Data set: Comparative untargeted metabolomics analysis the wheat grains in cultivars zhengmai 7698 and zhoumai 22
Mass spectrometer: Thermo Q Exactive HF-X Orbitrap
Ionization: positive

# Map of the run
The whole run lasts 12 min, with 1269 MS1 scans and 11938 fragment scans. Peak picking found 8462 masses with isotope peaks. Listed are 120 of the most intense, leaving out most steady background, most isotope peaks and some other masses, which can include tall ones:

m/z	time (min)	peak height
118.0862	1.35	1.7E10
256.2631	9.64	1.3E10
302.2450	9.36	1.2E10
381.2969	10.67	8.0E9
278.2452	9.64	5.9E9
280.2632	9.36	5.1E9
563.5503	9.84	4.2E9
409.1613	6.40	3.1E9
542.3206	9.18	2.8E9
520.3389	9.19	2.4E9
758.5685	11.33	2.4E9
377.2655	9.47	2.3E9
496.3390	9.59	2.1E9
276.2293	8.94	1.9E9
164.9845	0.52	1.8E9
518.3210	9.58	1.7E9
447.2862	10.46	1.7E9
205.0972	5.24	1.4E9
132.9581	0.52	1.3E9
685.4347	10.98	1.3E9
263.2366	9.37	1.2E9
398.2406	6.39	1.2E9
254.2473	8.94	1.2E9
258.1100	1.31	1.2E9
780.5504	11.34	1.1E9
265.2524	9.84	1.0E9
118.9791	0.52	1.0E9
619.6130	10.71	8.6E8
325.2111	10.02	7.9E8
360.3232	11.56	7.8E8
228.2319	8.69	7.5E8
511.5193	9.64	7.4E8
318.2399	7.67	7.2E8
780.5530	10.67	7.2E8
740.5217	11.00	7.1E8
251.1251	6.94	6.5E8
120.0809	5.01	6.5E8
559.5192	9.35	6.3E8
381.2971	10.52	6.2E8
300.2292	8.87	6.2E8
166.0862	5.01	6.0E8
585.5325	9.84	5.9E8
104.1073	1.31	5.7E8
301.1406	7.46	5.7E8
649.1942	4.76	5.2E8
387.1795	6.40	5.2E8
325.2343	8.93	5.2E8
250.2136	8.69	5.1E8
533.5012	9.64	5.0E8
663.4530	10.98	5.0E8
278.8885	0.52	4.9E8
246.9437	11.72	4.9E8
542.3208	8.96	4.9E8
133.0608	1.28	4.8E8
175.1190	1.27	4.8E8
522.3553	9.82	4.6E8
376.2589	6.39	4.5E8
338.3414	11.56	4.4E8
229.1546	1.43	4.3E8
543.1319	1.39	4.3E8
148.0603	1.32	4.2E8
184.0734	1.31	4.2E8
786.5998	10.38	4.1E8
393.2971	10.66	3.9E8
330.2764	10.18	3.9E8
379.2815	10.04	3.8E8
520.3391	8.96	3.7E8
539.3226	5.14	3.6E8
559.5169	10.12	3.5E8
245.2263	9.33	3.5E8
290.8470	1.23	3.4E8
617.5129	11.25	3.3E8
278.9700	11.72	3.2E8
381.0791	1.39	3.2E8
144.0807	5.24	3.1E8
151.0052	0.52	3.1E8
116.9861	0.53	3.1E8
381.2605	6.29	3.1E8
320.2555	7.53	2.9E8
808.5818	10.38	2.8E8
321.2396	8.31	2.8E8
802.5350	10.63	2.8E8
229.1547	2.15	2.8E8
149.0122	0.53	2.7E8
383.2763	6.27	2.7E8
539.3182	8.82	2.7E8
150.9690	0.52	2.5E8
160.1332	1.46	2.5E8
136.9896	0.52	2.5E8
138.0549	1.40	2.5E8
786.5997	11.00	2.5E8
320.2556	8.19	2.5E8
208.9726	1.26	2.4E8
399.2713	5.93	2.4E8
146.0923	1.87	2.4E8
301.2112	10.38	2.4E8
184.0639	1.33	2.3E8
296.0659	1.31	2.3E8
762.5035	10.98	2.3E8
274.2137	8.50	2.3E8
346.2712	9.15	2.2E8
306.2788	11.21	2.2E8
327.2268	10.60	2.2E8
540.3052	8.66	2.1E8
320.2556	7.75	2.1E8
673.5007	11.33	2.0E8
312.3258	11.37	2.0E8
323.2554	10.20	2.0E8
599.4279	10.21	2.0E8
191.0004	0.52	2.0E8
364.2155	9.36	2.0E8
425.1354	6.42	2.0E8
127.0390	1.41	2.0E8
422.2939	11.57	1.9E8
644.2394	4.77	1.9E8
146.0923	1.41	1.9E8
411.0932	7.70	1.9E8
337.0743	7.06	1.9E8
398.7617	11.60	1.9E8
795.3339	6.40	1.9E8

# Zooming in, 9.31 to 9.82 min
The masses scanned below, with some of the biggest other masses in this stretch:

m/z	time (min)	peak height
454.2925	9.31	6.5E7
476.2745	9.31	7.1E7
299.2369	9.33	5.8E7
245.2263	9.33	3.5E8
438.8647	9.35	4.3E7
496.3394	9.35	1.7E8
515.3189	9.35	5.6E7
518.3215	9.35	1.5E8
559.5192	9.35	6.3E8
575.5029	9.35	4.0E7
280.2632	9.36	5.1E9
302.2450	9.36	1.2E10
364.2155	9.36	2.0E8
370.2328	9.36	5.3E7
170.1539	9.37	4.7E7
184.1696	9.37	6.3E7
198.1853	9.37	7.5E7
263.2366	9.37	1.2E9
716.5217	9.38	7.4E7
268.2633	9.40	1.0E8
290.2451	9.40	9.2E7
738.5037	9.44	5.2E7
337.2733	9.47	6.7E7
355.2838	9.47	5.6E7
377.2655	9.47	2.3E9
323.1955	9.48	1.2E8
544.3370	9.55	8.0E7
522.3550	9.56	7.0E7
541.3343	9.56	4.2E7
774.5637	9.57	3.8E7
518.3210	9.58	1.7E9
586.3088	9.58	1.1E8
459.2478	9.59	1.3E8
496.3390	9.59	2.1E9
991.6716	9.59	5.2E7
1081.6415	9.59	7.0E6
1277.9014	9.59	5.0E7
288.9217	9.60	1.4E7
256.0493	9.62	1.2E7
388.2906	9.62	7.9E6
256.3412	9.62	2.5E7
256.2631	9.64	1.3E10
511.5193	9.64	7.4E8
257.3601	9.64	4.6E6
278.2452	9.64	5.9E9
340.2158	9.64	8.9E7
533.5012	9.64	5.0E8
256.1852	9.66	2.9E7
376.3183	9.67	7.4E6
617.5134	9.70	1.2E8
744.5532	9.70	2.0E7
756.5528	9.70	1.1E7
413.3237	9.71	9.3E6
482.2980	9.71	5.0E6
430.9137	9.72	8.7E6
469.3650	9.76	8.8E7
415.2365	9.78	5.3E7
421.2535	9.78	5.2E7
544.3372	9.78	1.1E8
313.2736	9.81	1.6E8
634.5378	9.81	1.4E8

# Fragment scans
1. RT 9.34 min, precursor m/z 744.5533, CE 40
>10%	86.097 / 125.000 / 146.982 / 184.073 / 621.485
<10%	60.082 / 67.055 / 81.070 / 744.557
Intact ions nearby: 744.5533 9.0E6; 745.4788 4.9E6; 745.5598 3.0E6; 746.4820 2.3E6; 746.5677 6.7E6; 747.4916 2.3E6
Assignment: C41H79NO8P+; most likely C41H78NO8P as [M+H]+. No structure assigned. Confidence 0.95.
Peaks:
744.557 C41H79NO8P+ precursor
621.485 C34H70O7P+
184.073 C5H15NO4P+
125.000 C2H6O4P+
86.097 C5H12N+

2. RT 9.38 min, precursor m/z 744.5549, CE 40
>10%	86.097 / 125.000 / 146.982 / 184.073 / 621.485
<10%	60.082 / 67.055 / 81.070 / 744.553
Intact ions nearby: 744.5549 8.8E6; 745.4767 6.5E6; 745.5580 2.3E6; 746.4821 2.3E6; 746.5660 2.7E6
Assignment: C41H79NO8P+; most likely C41H78NO8P as [M+H]+. No structure assigned. Confidence 0.97. Class: Glycerophospholipids.
Peaks:
744.553 C41H79NO8P+ precursor
621.485 C34H70O7P+
184.073 C5H15NO4P+
125.000 C2H6O4P+
86.097 C5H12N+

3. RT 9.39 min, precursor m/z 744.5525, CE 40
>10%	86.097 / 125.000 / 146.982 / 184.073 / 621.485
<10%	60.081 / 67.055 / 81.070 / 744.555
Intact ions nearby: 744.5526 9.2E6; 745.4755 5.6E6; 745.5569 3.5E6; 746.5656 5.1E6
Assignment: C41H79NO8P+; most likely C41H78NO8P as [M+H]+. No structure assigned. Confidence 0.96. Class: Glycerophospholipids.
Peaks:
744.555 C41H79NO8P+ precursor
621.485 C34H70O7P+
184.073 C5H15NO4P+
125.000 C2H6O4P+
86.097 C5H12N+

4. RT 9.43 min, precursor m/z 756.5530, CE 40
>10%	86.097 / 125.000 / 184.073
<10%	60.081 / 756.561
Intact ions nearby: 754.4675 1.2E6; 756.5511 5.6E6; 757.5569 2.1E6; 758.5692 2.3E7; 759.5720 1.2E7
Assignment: Lipid: PC 34:3 (C42H78NO8P, [M+H]+). Sum composition; the individual chains are not resolved.
Peaks:
756.561 C42H79NO8P+ precursor
184.073 C5H15NO4P+
125.000 C2H6O4P+
86.097 C5H12N+
60.081 C3H10N+

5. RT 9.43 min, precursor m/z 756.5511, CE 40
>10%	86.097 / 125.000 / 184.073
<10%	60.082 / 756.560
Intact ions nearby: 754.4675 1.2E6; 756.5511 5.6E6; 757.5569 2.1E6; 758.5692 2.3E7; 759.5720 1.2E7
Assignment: [M+H]+ of PC 34:3, C42H78NO8P (rule-based lipid annotation).
Peaks:
756.560 C42H79NO8P+ precursor
184.073 C5H15NO4P+
125.000 C2H6O4P+
86.097 C5H12N+

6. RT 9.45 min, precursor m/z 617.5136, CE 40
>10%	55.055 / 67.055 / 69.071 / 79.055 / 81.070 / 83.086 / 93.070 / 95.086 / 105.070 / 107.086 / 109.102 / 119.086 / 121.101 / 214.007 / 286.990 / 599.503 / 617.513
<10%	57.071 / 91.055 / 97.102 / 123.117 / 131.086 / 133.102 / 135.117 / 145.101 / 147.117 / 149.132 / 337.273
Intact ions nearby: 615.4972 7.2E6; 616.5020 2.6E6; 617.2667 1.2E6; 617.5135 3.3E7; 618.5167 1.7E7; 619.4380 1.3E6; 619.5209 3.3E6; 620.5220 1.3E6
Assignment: Best ion formula, uncertain: C39H69O5+. Confidence 0.70.
Peaks:
617.513 C39H69O5+ precursor
599.503 C39H67O4+
149.132 C11H17+
147.117 C11H15+
145.101 C11H13+
135.117 C10H15+
133.102 C10H13+
131.086 C10H11+
123.117 C9H15+
121.101 C9H13+
119.086 C9H11+
109.102 C8H13+
107.086 C8H11+
105.070 C8H9+
97.102 C7H13+
95.086 C7H11+
93.070 C7H9+
91.055 C7H7+
83.086 C6H11+
81.070 C6H9+
79.055 C6H7+
69.071 C5H9+
67.055 C5H7+
57.071 C4H9+
55.055 C4H7+

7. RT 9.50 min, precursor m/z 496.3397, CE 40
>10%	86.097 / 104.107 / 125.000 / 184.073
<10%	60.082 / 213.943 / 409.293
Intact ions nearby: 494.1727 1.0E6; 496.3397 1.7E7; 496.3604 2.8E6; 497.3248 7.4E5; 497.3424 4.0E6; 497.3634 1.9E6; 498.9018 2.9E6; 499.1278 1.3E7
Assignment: Lipid: LPC 16:0 (C24H50NO7P, [M+H]+). The spectrum gives chain length, not branching or attachment site.
Peaks:
184.073 C5H15NO4P+
125.000 C2H6O4P+
104.107 C5H14NO+
86.097 C5H12N+
60.082 C3H10N+

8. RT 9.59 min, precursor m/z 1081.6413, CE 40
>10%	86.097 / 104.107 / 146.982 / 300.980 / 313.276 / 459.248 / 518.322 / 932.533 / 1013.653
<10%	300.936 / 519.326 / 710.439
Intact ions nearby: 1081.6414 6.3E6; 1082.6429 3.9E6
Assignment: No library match. No confident formula. Fragments with one fitting formula: 104.107 C5H14NO+, 86.097 C5H12N+.

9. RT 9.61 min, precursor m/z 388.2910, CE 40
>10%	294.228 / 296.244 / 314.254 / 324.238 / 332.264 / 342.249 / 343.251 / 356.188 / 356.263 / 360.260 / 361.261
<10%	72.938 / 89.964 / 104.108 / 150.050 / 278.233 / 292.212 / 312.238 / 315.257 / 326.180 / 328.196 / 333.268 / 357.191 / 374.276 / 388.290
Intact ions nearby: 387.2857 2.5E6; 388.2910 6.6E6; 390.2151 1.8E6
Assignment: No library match. No confident formula. Neutral losses: C2H4 to 360.260, C2H6O to 342.249. Fragments with one fitting formula: 104.108 C5H14NO+.

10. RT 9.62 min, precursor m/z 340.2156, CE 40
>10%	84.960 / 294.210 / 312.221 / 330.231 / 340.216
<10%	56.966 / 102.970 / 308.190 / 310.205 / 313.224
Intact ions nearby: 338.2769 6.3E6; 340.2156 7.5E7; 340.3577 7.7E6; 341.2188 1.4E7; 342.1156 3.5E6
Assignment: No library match. No confident formula. Neutral losses: CO to 312.221, CH2O2 to 294.210.

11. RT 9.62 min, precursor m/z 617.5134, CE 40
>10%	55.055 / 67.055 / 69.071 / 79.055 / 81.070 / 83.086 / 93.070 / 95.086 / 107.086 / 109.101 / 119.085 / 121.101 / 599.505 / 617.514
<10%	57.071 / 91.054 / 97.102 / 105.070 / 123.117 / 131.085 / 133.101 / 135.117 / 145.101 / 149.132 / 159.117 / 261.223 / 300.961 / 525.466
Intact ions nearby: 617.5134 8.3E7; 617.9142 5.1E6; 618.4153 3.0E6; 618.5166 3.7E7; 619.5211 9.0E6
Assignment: Best ion formula, uncertain: C39H69O5+. Confidence 0.70.
Peaks:
617.514 C39H69O5+ precursor
599.505 C39H67O4+
525.466 C36H61O2+
261.223 C18H29O+
159.117 C12H15+
149.132 C11H17+
145.101 C11H13+
135.117 C10H15+
133.101 C10H13+
131.085 C10H11+
123.117 C9H15+
121.101 C9H13+
119.085 C9H11+
109.101 C8H13+
107.086 C8H11+
105.070 C8H9+
97.102 C7H13+
95.086 C7H11+
93.070 C7H9+
91.054 C7H7+
83.086 C6H11+
81.070 C6H9+
79.055 C6H7+
69.071 C5H9+
67.055 C5H7+
57.071 C4H9+
55.055 C4H7+

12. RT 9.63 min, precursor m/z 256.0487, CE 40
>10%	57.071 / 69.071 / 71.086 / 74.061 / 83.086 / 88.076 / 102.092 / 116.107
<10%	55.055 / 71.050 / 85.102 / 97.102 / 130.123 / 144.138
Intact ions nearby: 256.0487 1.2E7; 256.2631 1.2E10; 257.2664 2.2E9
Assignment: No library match. No confident formula. Fragments with one fitting formula: 116.107 C6H14NO+, 102.092 C5H12NO+, 88.076 C4H10NO+, 74.061 C3H8NO+, 71.086 C5H11+, 71.050 C4H7O+, 69.071 C5H9+, 57.071 C4H9+, 55.055 C4H7+. The spectrum may be mixed.

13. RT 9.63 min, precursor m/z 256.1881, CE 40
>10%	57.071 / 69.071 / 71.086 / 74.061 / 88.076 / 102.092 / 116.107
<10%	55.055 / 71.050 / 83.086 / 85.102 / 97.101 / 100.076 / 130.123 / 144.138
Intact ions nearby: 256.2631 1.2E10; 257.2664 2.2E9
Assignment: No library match. Tentative formulas, best first: C12H27NNaO3+ 0.10. Fragments with one fitting formula: 102.092 C5H12NO+, 88.076 C4H10NO+, 85.102 C6H13+, 74.061 C3H8NO+, 71.086 C5H11+, 57.071 C4H9+, 55.055 C4H7+. The spectrum may be mixed.

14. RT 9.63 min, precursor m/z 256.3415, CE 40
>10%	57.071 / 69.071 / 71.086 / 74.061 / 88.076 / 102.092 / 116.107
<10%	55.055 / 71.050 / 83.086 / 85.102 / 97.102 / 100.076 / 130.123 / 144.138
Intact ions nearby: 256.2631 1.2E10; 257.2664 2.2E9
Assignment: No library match. No confident formula. Fragments with one fitting formula: 55.055 C4H7+. The spectrum may be mixed.

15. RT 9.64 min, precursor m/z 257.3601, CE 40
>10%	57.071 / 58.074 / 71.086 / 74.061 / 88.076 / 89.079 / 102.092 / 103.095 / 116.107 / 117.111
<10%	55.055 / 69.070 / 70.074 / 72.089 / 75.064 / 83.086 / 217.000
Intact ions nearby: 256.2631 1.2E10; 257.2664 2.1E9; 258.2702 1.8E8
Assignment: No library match. No confident formula. Fragments with one fitting formula: 57.071 C4H9+, 55.055 C4H7+. The spectrum may be mixed.

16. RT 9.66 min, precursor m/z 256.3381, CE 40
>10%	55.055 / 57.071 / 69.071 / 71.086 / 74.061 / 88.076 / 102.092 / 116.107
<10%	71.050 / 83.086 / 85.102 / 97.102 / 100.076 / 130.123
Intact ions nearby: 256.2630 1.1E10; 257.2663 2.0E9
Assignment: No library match. No confident formula. Fragments with one fitting formula: 55.055 C4H7+. The spectrum may be mixed.

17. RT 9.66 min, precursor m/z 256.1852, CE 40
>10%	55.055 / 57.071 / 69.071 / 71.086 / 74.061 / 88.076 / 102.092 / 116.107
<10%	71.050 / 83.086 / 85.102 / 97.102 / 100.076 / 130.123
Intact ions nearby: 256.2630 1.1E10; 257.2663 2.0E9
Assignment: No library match. No confident formula. Fragments with one fitting formula: 97.102 C7H13+, 85.102 C6H13+, 83.086 C6H11+, 71.086 C5H11+, 69.071 C5H9+, 57.071 C4H9+, 55.055 C4H7+. The spectrum may be mixed.

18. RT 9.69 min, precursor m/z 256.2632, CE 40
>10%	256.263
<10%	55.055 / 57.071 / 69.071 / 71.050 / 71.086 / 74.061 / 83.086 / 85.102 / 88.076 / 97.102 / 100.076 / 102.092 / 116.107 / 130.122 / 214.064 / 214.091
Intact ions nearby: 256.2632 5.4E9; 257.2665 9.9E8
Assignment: [M+H]+, C16H33NO, CCCCCCCCCCCCCCCC(N)=O, Palmitamide [level 2] The spectrum does not place double bonds or branches.
Peaks:
256.263 C16H34NO+ precursor
130.122 C7H16NO+
116.107 C6H14NO+
102.092 C5H12NO+
100.076 C5H10NO+
97.102 C7H13+
88.076 C4H10NO+
85.102 C6H13+
83.086 C6H11+
74.061 C3H8NO+
71.086 C5H11+
71.050 C4H7O+
69.071 C5H9+
57.071 C4H9+
55.055 C4H7+

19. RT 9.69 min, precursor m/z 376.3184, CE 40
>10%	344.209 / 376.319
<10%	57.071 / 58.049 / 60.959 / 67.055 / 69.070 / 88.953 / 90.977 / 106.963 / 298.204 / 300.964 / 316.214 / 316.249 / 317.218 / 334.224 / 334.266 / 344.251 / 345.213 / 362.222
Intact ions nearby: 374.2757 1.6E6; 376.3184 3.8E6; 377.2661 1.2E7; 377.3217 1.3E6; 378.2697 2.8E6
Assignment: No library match. No confident formula. Fragments with one fitting formula: 69.070 C5H9+, 67.055 C5H7+, 57.071 C4H9+.

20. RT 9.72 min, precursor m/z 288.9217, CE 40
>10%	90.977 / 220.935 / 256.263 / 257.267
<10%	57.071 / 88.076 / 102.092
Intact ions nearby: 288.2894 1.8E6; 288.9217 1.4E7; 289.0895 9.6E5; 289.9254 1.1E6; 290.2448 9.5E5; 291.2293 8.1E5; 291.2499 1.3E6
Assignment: Likely inorganic or metal-containing ion. A better scan would help confirm this. Confidence 0.78.

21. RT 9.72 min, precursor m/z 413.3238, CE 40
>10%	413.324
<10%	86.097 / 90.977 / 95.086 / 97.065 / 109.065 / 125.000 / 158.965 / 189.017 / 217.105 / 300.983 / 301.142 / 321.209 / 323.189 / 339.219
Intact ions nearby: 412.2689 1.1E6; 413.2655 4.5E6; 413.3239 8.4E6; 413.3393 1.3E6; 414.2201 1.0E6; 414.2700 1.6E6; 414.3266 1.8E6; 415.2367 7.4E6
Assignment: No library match. No confident formula. Fragments with one fitting formula: 109.065 C7H9O+, 95.086 C7H11+, 86.097 C5H12N+.

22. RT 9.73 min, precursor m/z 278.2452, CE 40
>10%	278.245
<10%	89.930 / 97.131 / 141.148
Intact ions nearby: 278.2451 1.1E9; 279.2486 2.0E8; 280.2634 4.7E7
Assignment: Comes out with scan 18, and together they fit one molecule, C16H33NO, as [M+H]+ there and [M+Na]+ here. The ion is then C16H33NNaO+.

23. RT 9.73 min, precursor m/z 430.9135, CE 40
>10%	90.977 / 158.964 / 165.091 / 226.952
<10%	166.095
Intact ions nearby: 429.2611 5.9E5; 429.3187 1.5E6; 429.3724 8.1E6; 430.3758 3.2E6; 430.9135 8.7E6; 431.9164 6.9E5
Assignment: Likely salt cluster ion. Confidence 0.80.

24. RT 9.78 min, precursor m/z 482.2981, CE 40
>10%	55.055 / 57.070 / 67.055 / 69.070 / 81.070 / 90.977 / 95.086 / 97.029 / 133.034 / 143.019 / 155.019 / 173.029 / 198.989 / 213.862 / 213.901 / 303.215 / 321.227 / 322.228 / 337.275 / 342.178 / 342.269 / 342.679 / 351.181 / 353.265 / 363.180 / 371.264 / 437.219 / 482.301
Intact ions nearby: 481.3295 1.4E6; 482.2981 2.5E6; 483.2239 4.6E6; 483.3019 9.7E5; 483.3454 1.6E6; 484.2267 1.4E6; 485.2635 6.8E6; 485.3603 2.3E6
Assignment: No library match. No confident formula. Fragments with one fitting formula: 95.086 C7H11+, 81.070 C6H9+, 69.070 C5H9+, 67.055 C5H7+, 57.070 C4H9+, 55.055 C4H7+.

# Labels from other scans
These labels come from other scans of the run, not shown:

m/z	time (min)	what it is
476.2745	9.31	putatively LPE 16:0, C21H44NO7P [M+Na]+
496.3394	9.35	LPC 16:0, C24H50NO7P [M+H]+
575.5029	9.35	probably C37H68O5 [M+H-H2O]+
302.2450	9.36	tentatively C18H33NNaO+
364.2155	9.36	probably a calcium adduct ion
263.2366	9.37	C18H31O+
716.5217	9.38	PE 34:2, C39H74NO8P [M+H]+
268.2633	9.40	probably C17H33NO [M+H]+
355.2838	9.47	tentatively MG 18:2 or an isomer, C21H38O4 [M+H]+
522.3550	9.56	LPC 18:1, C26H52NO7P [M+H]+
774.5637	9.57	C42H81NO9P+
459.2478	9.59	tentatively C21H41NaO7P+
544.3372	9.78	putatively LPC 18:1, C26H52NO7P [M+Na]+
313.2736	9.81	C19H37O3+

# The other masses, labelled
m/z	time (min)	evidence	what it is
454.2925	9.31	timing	probably [M+H]+ of the molecule that gives 476.2745 (putatively LPE 16:0)
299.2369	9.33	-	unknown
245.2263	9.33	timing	probably [M+H-H2O]+ of the molecule that gives 263.2366 (C18H30O)
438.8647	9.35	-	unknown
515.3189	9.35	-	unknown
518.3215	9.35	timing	probably [M+Na]+ of the molecule that gives 496.3394 (LPC 16:0)
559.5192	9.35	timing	probably [2M+H]+ of the molecule that gives 302.2450 (tentatively C18H33NO)
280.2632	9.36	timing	probably [M+H]+ of the molecule that gives 302.2450 (tentatively C18H33NO)
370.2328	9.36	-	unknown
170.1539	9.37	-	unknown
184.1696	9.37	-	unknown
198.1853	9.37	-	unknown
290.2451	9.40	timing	probably [M+Na]+ of the molecule that gives 268.2633 (C17H33NO)
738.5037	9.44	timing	probably [M+Na]+ of the molecule that gives 716.5217 (PE 34:2)
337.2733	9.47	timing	probably [M+H-H2O]+ of the molecule that gives 355.2838 (tentatively MG 18:2 or an isomer)
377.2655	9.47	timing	probably [M+Na]+ of the molecule that gives 355.2838 (tentatively MG 18:2 or an isomer)
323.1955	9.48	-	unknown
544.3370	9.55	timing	probably [M+Na]+ of the molecule that gives 522.3550 (LPC 18:1)
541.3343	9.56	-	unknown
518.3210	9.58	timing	probably [M+Na]+ of the molecule that gives 496.3390 (LPC 16:0)
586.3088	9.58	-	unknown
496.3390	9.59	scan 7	LPC 16:0, C24H50NO7P [M+H]+
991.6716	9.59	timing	probably [2M+H]+ of the molecule that gives 496.3390 (LPC 16:0)
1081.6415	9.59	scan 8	unknown
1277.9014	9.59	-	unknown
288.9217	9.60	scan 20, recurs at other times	probably an inorganic or metal-containing ion (perhaps background, or a peak's tail)
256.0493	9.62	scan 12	unknown
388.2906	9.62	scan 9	unknown
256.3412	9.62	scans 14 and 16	unknown
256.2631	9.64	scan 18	putatively Palmitamide or an isomer, C16H33NO [M+H]+, usually a lab contaminant
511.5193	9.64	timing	probably [2M+H]+ of the molecule that gives 256.2631 (putatively Palmitamide or an isomer), usually a lab contaminant
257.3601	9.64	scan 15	unknown
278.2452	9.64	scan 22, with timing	probably [M+Na]+ of the molecule that gives 256.2631 (putatively Palmitamide or an isomer), usually a lab contaminant
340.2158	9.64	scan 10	unknown
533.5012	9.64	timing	probably [2M+Na]+ of the molecule that gives 256.2631 (putatively Palmitamide or an isomer), usually a lab contaminant
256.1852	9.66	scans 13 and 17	unknown
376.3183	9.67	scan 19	unknown
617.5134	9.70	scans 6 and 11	tentatively C39H69O5+
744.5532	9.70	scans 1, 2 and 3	probably C41H78NO8P [M+H]+
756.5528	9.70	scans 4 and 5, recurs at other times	PC 34:3, C42H78NO8P [M+H]+ (perhaps background, or a peak's tail)
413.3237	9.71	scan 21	unknown
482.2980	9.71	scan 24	unknown
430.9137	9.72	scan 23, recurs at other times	probably a salt cluster ion (perhaps background, or a peak's tail)
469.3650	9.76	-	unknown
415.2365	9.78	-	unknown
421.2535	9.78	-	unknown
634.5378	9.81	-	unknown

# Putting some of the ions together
- At 9.31 min, 2 masses probably come from one molecule, putatively LPE 16:0 (C21H44NO7P): 476.2745 [M+Na]+ and 454.2925 [M+H]+.
- At 9.35 min, 2 masses probably come from one molecule, LPC 16:0 (C24H50NO7P): 496.3394 [M+H]+ and 518.3215 [M+Na]+.
- At 9.36 min, 3 masses probably come from one molecule, C18H33NO: 302.2450 [M+Na]+, 280.2632 [M+H]+ and 559.5192 [2M+H]+.
- At 9.37 min, 2 masses probably come from one molecule, C18H30O: 263.2366 [M+H]+ and 245.2263 [M+H-H2O]+.
- At 9.38 min, 2 masses probably come from one molecule, PE 34:2 (C39H74NO8P): 716.5217 [M+H]+ and 738.5037 [M+Na]+.
- At 9.40 min, 2 masses probably come from one molecule, C17H33NO: 268.2633 [M+H]+ and 290.2451 [M+Na]+.
- At 9.47 min, 3 masses probably come from one molecule, tentatively MG 18:2 or an isomer (C21H38O4): 355.2838 [M+H]+, 377.2655 [M+Na]+ and 337.2733 [M+H-H2O]+.
- At 9.56 min, 2 masses probably come from one molecule, LPC 18:1 (C26H52NO7P): 522.3550 [M+H]+ and 544.3370 [M+Na]+.
- At 9.59 min, 3 masses probably come from one molecule, LPC 16:0 (C24H50NO7P): 496.3390 [M+H]+, 518.3210 [M+Na]+ and 991.6716 [2M+H]+.
- At 9.64 min, 4 masses probably come from one molecule, putatively Palmitamide or an isomer (C16H33NO), usually a lab contaminant: 256.2631 [M+H]+, 278.2452 [M+Na]+, 511.5193 [2M+H]+ and 533.5012 [2M+Na]+.